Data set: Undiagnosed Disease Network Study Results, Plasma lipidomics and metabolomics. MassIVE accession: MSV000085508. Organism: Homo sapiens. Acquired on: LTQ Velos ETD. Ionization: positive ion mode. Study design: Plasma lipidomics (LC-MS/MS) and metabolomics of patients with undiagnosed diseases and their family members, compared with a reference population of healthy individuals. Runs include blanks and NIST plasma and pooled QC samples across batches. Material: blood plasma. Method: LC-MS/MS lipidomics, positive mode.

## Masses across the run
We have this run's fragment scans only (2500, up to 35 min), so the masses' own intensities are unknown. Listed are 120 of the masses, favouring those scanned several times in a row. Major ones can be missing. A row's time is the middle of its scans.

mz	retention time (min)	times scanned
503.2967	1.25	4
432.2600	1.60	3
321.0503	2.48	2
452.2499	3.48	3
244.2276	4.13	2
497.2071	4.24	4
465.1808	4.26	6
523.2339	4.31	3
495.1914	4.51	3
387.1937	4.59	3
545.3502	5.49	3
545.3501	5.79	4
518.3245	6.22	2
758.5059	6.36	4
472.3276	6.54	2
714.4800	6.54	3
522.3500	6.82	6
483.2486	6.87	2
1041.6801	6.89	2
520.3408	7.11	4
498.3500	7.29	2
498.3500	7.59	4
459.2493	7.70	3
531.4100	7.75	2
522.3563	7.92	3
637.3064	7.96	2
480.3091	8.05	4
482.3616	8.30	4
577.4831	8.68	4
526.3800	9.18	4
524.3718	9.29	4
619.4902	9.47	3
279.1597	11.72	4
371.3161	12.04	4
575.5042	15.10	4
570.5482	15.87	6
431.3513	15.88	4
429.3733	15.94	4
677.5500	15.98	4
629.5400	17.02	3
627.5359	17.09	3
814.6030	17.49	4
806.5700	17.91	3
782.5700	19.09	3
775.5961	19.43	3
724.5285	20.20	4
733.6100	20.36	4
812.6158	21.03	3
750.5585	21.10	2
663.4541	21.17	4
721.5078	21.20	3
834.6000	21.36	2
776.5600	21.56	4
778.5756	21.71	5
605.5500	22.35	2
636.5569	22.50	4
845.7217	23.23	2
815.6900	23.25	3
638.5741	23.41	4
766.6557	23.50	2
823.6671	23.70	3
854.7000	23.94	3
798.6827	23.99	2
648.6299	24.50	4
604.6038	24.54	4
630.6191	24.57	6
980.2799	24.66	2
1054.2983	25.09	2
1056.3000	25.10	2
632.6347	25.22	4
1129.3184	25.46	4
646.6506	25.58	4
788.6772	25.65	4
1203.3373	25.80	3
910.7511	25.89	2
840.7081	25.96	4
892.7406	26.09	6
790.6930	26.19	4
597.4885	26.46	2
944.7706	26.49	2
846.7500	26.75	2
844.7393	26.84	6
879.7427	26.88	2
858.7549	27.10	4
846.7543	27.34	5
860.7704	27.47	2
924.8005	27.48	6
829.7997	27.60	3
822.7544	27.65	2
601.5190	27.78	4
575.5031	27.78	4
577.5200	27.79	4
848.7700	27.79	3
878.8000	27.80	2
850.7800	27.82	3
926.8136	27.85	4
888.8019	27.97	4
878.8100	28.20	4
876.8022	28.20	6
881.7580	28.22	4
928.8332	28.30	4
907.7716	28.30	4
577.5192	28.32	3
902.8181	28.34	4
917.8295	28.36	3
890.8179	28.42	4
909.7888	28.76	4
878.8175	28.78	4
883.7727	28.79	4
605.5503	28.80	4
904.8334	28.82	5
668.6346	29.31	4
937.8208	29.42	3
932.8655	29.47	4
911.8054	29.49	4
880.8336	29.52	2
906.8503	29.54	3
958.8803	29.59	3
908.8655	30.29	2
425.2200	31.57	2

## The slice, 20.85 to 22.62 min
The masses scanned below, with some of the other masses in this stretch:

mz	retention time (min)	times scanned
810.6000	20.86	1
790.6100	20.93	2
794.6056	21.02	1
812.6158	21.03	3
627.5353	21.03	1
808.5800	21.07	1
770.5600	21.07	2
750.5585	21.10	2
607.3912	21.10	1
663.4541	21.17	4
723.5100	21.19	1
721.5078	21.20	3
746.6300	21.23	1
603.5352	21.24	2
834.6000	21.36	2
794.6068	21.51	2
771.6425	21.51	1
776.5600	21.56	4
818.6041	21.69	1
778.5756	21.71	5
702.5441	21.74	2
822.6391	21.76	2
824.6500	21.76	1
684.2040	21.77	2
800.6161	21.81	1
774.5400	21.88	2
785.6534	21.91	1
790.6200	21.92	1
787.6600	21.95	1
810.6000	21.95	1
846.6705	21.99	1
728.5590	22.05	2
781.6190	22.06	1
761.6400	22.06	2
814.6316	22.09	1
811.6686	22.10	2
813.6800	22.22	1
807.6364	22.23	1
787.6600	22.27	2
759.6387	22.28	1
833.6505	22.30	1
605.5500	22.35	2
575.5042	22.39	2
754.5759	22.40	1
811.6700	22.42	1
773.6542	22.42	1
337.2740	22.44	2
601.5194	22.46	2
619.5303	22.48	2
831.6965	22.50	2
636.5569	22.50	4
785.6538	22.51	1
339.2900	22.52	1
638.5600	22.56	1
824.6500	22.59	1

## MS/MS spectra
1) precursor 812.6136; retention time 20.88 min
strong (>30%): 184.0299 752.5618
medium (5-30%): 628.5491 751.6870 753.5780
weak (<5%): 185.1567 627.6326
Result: Ion formula C46H87NO8P+; adduct and structure open. This scan alone may not settle the call.

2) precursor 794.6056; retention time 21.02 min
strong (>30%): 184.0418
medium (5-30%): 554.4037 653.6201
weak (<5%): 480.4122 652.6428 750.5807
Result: Best ion formula, uncertain: C46H85NO7P+. Another ion of the same compound would help confirm this.

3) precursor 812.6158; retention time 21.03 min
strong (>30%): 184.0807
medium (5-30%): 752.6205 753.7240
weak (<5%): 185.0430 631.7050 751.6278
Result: Best ion formula, uncertain: C46H87NO8P+. This scan alone may not settle the call.

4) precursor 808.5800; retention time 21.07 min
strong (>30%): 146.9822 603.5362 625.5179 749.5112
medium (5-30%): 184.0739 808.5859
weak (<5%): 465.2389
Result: Best ion formula, uncertain: C44H84NNaO8P+. Estimated probability 0.64. Likely class: Glycerophospholipids.
Fragment ions:
- 146.9822 C2H5NaO4P+
- 465.2389 C23H39NaO6P+
- 749.5112 C41H75NaO8P+ (loss of C3H9N)
- 808.5859 precursor

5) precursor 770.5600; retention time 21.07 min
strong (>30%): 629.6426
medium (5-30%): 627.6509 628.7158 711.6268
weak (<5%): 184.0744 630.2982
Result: Best ion formula, uncertain: C43H79NO8P+. What was isolated is the M+2 isotope of that ion.

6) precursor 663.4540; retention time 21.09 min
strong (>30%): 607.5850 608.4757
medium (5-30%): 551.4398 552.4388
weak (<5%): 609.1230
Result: Ion formula C42H64O4P+; adduct and structure open. This scan alone may not settle the call.

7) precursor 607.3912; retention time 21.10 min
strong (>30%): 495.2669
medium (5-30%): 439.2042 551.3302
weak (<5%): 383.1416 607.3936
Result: Likely formula C38H55O4P ([M+H]+, ion C38H56O4P+). Estimated probability 0.88. Likely class: Organic phosphoric acids and derivatives.
Candidates for C38H55O4P [M+H]+, with the chance of each:
- CC(C)(C)c1ccc(OP(=O)(Oc2ccc(C(C)(C)C)cc2C(C)(C)C)Oc2ccc(C(C)(C)C)cc2C(C)(C)C)cc1 (in silico) 16%
- (2-tert-butylphenyl) bis(2,4-ditert-butylphenyl) phosphate, CC(C)(C)c1ccc(OP(=O)(Oc2ccccc2C(C)(C)C)Oc2ccc(C(C)(C)C)cc2C(C)(C)C)c(C(C)(C)C)c1 4%
- other 80%
Fragment ions:
- 439.2042 C26H32O4P+ (loss of C12H24)
- 495.2669 C30H40O4P+ (loss of C8H16)
- 551.3302 C34H48O4P+ (loss of C4H8)
- 607.3936 precursor

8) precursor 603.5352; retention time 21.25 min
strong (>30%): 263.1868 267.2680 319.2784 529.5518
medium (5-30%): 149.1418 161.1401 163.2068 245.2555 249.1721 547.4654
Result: Best ion formula, uncertain: C39H71O4+. This scan alone may not settle the call.

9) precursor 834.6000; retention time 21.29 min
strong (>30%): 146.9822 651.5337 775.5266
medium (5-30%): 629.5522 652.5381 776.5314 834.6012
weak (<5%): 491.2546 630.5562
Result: Best ion formula, uncertain: C46H86NNaO8P+. Estimated probability 0.59. Likely class: Glycerophospholipids.
Fragment ions:
- 146.9822 C2H5NaO4P+
- 629.5522 C41H73O4+
- 775.5266 C43H77NaO8P+ (loss of C3H9N)
- 834.6012 precursor

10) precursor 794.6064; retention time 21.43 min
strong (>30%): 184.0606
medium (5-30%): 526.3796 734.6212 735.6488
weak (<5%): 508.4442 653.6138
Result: Probably PC 38:3, C46H86NO8P, as [M+H-H2O]+. Estimated probability 0.72.
Fragment ions:
- 184.0606 C8H10NO4+
- 526.3796 C30H55O5P+•

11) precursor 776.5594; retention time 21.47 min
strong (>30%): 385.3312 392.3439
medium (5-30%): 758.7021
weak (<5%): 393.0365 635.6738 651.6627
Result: Ion formula C45H79NO7P+; adduct and structure open. Estimated probability 0.98. Likely class: Glycerophospholipids. This scan alone may not settle the call.
Fragment ions:
- 385.3312 C23H45O4+

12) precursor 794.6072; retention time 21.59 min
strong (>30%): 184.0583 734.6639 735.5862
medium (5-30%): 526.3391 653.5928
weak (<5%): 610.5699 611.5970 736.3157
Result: Best ion formula, uncertain: C46H85NO7P+. This scan alone may not settle the call.

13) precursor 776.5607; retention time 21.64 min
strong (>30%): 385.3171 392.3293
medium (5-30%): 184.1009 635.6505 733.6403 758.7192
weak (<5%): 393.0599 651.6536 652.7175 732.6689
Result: Ion formula C45H79NO7P+; adduct and structure open. This scan alone may not settle the call. Estimated probability 0.97.
Fragment ions:
- 392.3293 C21H47NO3P+

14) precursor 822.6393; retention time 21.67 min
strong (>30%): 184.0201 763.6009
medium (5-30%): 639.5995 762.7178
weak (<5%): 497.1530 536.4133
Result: Best ion formula, uncertain: C48H89NO7P+. This scan alone may not settle the call. Some main peaks are unassigned, so the spectrum may be mixed.

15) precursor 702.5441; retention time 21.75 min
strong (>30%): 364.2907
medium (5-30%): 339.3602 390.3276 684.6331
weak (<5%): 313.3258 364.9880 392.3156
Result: Best ion formula, uncertain: C39H77NO7P+. Estimated probability 0.79. Likely class: Glycerophospholipids. This scan alone may not settle the call.

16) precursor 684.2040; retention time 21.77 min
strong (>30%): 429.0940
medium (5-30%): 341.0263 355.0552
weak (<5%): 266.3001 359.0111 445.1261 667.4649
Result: Likely siloxane background ion. This scan alone may not settle the call. Estimated probability 0.93.

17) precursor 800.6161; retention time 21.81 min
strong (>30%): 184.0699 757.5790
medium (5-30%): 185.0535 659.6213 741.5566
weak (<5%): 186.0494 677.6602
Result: Ion formula C45H87NO8P+; adduct and structure open.

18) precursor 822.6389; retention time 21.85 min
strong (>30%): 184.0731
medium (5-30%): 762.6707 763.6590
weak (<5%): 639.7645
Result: Lipid: PC O-40:5 (C48H88NO7P, [M+H]+).
Fragment ions:
- 184.0731 C5H15NO4P+

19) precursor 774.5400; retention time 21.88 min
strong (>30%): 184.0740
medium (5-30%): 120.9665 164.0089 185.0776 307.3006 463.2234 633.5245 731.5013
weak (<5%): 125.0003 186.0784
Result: Best ion formula, uncertain: C43H78NNaO7P+. This scan alone may not settle the call. Estimated probability 0.60.
Fragment ions:
- 164.0089 C2H8NNaO4P+
- 307.3006 C21H39O+
- 463.2234 C23H37NaO6P+
- 731.5013 C41H73NaO7P+ (loss of C2H5N)

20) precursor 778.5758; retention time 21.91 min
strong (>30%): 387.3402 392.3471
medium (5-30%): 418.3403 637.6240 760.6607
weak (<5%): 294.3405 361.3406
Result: Ion formula C45H81NO7P+; adduct and structure open. This scan alone may not settle the call.

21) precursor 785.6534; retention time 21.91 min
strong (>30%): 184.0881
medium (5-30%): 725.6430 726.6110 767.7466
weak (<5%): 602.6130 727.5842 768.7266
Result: Probably SM 40:2;O2, C45H89N2O6P, as [M+H]+. Estimated probability 0.81.

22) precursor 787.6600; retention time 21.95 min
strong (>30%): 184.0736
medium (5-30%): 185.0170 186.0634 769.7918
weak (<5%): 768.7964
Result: Tentatively the lipid SM 40:2;O2 (C45H89N2O6P, [M+H]+). What was isolated is the M+2 isotope of that ion. Estimated probability 0.62.

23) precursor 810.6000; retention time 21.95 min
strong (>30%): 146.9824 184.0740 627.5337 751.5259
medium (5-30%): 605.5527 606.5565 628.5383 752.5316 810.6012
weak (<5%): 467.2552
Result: Ion formula C44H86NNaO8P+; adduct and structure open. Estimated probability 0.95. Likely class: Glycerophospholipids.
Fragment ions:
- 146.9824 C2H5NaO4P+
- 605.5527 C39H73O4+
- 751.5259 C41H77NaO8P+ (loss of C3H9N)
- 810.6012 precursor

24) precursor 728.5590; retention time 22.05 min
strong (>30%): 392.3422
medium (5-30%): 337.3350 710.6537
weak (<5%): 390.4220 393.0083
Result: Best ion formula, uncertain: C41H79NO7P+. This scan alone may not settle the call. Estimated probability 0.88.

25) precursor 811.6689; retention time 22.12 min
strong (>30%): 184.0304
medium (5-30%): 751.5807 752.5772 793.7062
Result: Best ion formula, uncertain: C47H92N2O6P+. This scan alone may not settle the call.

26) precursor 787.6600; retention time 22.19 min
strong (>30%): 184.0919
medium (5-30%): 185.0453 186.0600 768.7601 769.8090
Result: Best ion formula, uncertain: C45H90N2O6P+. What was isolated is the M+2 isotope of that ion.

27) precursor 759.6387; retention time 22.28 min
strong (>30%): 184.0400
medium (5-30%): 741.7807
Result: Best ion formula, uncertain: C43H88N2O6P+.

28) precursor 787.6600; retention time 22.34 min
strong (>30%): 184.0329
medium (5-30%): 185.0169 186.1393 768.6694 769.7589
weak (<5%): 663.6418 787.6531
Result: Best ion formula, uncertain: C45H90N2O6P+. What was isolated is the M+2 isotope of that ion.

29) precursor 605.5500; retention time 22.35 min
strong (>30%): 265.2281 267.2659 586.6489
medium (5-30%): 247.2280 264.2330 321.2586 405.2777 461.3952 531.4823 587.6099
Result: Ion formula C39H73O4+; adduct and structure open. This scan alone may not settle the call.

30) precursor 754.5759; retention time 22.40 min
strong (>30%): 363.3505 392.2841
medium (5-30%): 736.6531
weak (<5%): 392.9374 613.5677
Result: Best ion formula, uncertain: C43H81NO7P+. Estimated probability 0.64.

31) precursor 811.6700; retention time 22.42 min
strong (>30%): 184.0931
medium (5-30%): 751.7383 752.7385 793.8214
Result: Best ion formula, uncertain: C47H92N2O6P+. This scan alone may not settle the call.

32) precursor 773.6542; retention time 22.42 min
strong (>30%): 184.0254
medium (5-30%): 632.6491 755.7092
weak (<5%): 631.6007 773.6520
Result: Best ion formula, uncertain: C44H90N2O6P+.

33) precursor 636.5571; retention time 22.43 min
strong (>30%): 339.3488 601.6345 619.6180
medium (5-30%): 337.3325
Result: Likely inorganic or metal-containing ion. Estimated probability 0.80.

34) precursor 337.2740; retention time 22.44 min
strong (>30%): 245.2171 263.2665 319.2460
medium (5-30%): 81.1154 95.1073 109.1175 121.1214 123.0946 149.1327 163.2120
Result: Best ion formula, uncertain: C21H37O3+. Some main peaks are unassigned, so the spectrum may be mixed.

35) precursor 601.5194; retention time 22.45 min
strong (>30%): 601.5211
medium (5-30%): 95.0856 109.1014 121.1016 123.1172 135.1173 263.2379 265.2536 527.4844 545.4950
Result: Best ion formula, uncertain: C39H69O4+. Estimated probability 0.85.
Fragment ions:
- 95.0856 C7H11+
- 109.1014 C8H13+
- 121.1016 C9H13+
- 123.1172 C9H15+
- 135.1173 C10H15+
- 263.2379 C18H31O+
- 265.2536 C18H33O+
- 527.4844 C36H63O2+ (loss of C3H6O2)
- 545.4950 C36H65O3+ (loss of C3H4O)
- 601.5211 precursor

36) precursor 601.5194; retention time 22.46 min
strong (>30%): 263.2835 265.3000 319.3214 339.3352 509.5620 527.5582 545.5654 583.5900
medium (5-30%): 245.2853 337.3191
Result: Best ion formula, uncertain: C39H69O4+. This scan alone may not settle the call. Some main peaks are unassigned, so the spectrum may be mixed.

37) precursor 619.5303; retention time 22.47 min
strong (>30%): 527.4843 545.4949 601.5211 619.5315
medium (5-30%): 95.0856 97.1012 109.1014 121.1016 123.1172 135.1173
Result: Likely formula C39H70O5 ([M+H]+, ion C39H71O5+). Estimated probability 0.85.
Fragment ions:
- 95.0856 C7H11+
- 97.1012 C7H13+
- 109.1014 C8H13+
- 121.1016 C9H13+
- 123.1172 C9H15+
- 135.1173 C10H15+
- 527.4843 C36H63O2+ (loss of C3H8O3)
- 545.4949 C36H65O3+ (loss of C3H6O2)
- 601.5211 C39H69O4+ (loss of H2O)
- 619.5315 precursor

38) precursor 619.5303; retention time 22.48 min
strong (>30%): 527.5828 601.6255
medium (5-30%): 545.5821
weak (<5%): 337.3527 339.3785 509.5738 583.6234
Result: Best ion formula, uncertain: C39H71O5+. Another ion of the same compound would help confirm this. Some main peaks are unassigned, so the spectrum may be mixed.

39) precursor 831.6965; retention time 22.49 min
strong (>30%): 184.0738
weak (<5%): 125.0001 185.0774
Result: Likely formula C47H95N2O7P ([M+H]+, ion C47H96N2O7P+). Estimated probability 0.85.
Fragment ions:
- 125.0001 C2H6O4P+
- 184.0738 C5H15NO4P+

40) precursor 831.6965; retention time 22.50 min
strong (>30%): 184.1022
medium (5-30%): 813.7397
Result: Probably SM 42:1;O3, C47H95N2O7P, as [M+H]+. This scan alone may not settle the call. Estimated probability 0.73.

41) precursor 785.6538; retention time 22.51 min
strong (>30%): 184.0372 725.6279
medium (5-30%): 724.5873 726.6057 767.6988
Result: Likely formula C45H89N2O6P ([M+H]+, ion C45H90N2O6P+). Estimated probability 0.85.
Fragment ions:
- 184.0372 C4H11NO5P+

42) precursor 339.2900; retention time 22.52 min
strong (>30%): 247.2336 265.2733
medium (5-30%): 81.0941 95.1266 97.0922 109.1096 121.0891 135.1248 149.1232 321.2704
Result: Best ion formula, uncertain: C21H39O3+. This scan alone may not settle the call. Some main peaks are unassigned, so the spectrum may be mixed.

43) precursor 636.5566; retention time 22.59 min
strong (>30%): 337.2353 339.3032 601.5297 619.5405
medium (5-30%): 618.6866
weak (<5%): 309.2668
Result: Appears at about the same time as scan 37, and together they fit one molecule, C39H70O5, as [M+H]+ there and [M+NH4]+ here. So this ion is probably C39H74NO5+.

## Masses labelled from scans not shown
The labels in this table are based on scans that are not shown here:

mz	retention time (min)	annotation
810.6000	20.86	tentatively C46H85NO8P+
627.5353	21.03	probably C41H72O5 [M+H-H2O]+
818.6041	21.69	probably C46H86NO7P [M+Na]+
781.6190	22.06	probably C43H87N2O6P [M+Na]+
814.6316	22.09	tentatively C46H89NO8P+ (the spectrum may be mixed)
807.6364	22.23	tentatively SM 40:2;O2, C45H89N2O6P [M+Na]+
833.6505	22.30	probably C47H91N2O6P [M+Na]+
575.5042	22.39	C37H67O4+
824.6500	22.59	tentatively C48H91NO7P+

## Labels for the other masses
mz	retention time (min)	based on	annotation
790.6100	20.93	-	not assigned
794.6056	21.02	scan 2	tentatively C46H85NO7P+
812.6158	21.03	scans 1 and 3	probably C46H87NO8P+
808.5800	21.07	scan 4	tentatively C44H84NNaO8P+
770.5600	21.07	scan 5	perhaps an isotope peak of C43H79NO8P+
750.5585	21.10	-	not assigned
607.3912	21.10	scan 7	probably C38H55O4P [M+H]+
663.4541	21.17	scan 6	probably C42H64O4P+
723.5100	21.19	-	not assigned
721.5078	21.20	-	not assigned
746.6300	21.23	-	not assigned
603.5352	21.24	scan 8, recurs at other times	tentatively C39H71O4+ (perhaps background, or a peak's tail)
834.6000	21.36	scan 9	tentatively C46H86NNaO8P+
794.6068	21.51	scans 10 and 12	likely PC 38:3, C46H86NO8P [M+H-H2O]+
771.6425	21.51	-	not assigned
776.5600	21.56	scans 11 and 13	probably C45H79NO7P+
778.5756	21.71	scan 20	probably C45H81NO7P+
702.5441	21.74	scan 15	tentatively C39H77NO7P+
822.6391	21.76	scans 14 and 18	PC O-40:5, C48H88NO7P [M+H]+
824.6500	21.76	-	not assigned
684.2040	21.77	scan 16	probably a siloxane background ion
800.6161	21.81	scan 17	probably C45H87NO8P+
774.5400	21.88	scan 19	tentatively C43H78NNaO7P+
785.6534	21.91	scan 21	likely SM 40:2;O2, C45H89N2O6P [M+H]+
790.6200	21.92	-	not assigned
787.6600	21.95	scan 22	perhaps an isotope peak of C45H90N2O6P+
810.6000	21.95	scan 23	C44H86NNaO8P+
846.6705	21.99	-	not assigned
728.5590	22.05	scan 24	tentatively C41H79NO7P+
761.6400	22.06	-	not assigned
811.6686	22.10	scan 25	tentatively C47H92N2O6P+
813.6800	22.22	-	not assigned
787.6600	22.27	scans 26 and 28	perhaps an isotope peak of C45H90N2O6P+
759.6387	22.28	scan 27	tentatively C43H88N2O6P+
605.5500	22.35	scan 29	probably C39H73O4+
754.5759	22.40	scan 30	tentatively C43H81NO7P+
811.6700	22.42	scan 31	tentatively C47H92N2O6P+
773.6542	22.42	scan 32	tentatively C44H90N2O6P+
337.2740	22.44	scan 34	tentatively C21H37O3+ (the spectrum may be mixed)
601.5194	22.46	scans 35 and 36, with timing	probably [M+H-H2O]+ of the molecule that gives 619.5303 (C39H70O5)
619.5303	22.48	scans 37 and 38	probably C39H70O5 [M+H]+
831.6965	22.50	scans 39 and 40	likely SM 42:1;O3, C47H95N2O7P [M+H]+
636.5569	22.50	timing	probably [M+NH4]+ of the molecule that gives 619.5303 (C39H70O5)
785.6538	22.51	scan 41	probably C45H89N2O6P [M+H]+
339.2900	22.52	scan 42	tentatively C21H39O3+ (the spectrum may be mixed)
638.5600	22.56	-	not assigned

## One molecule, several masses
- At 22.48 min, 3 masses probably come from one molecule, C39H70O5: 619.5303 [M+H]+, 636.5569 [M+NH4]+ and 601.5194 [M+H-H2O]+.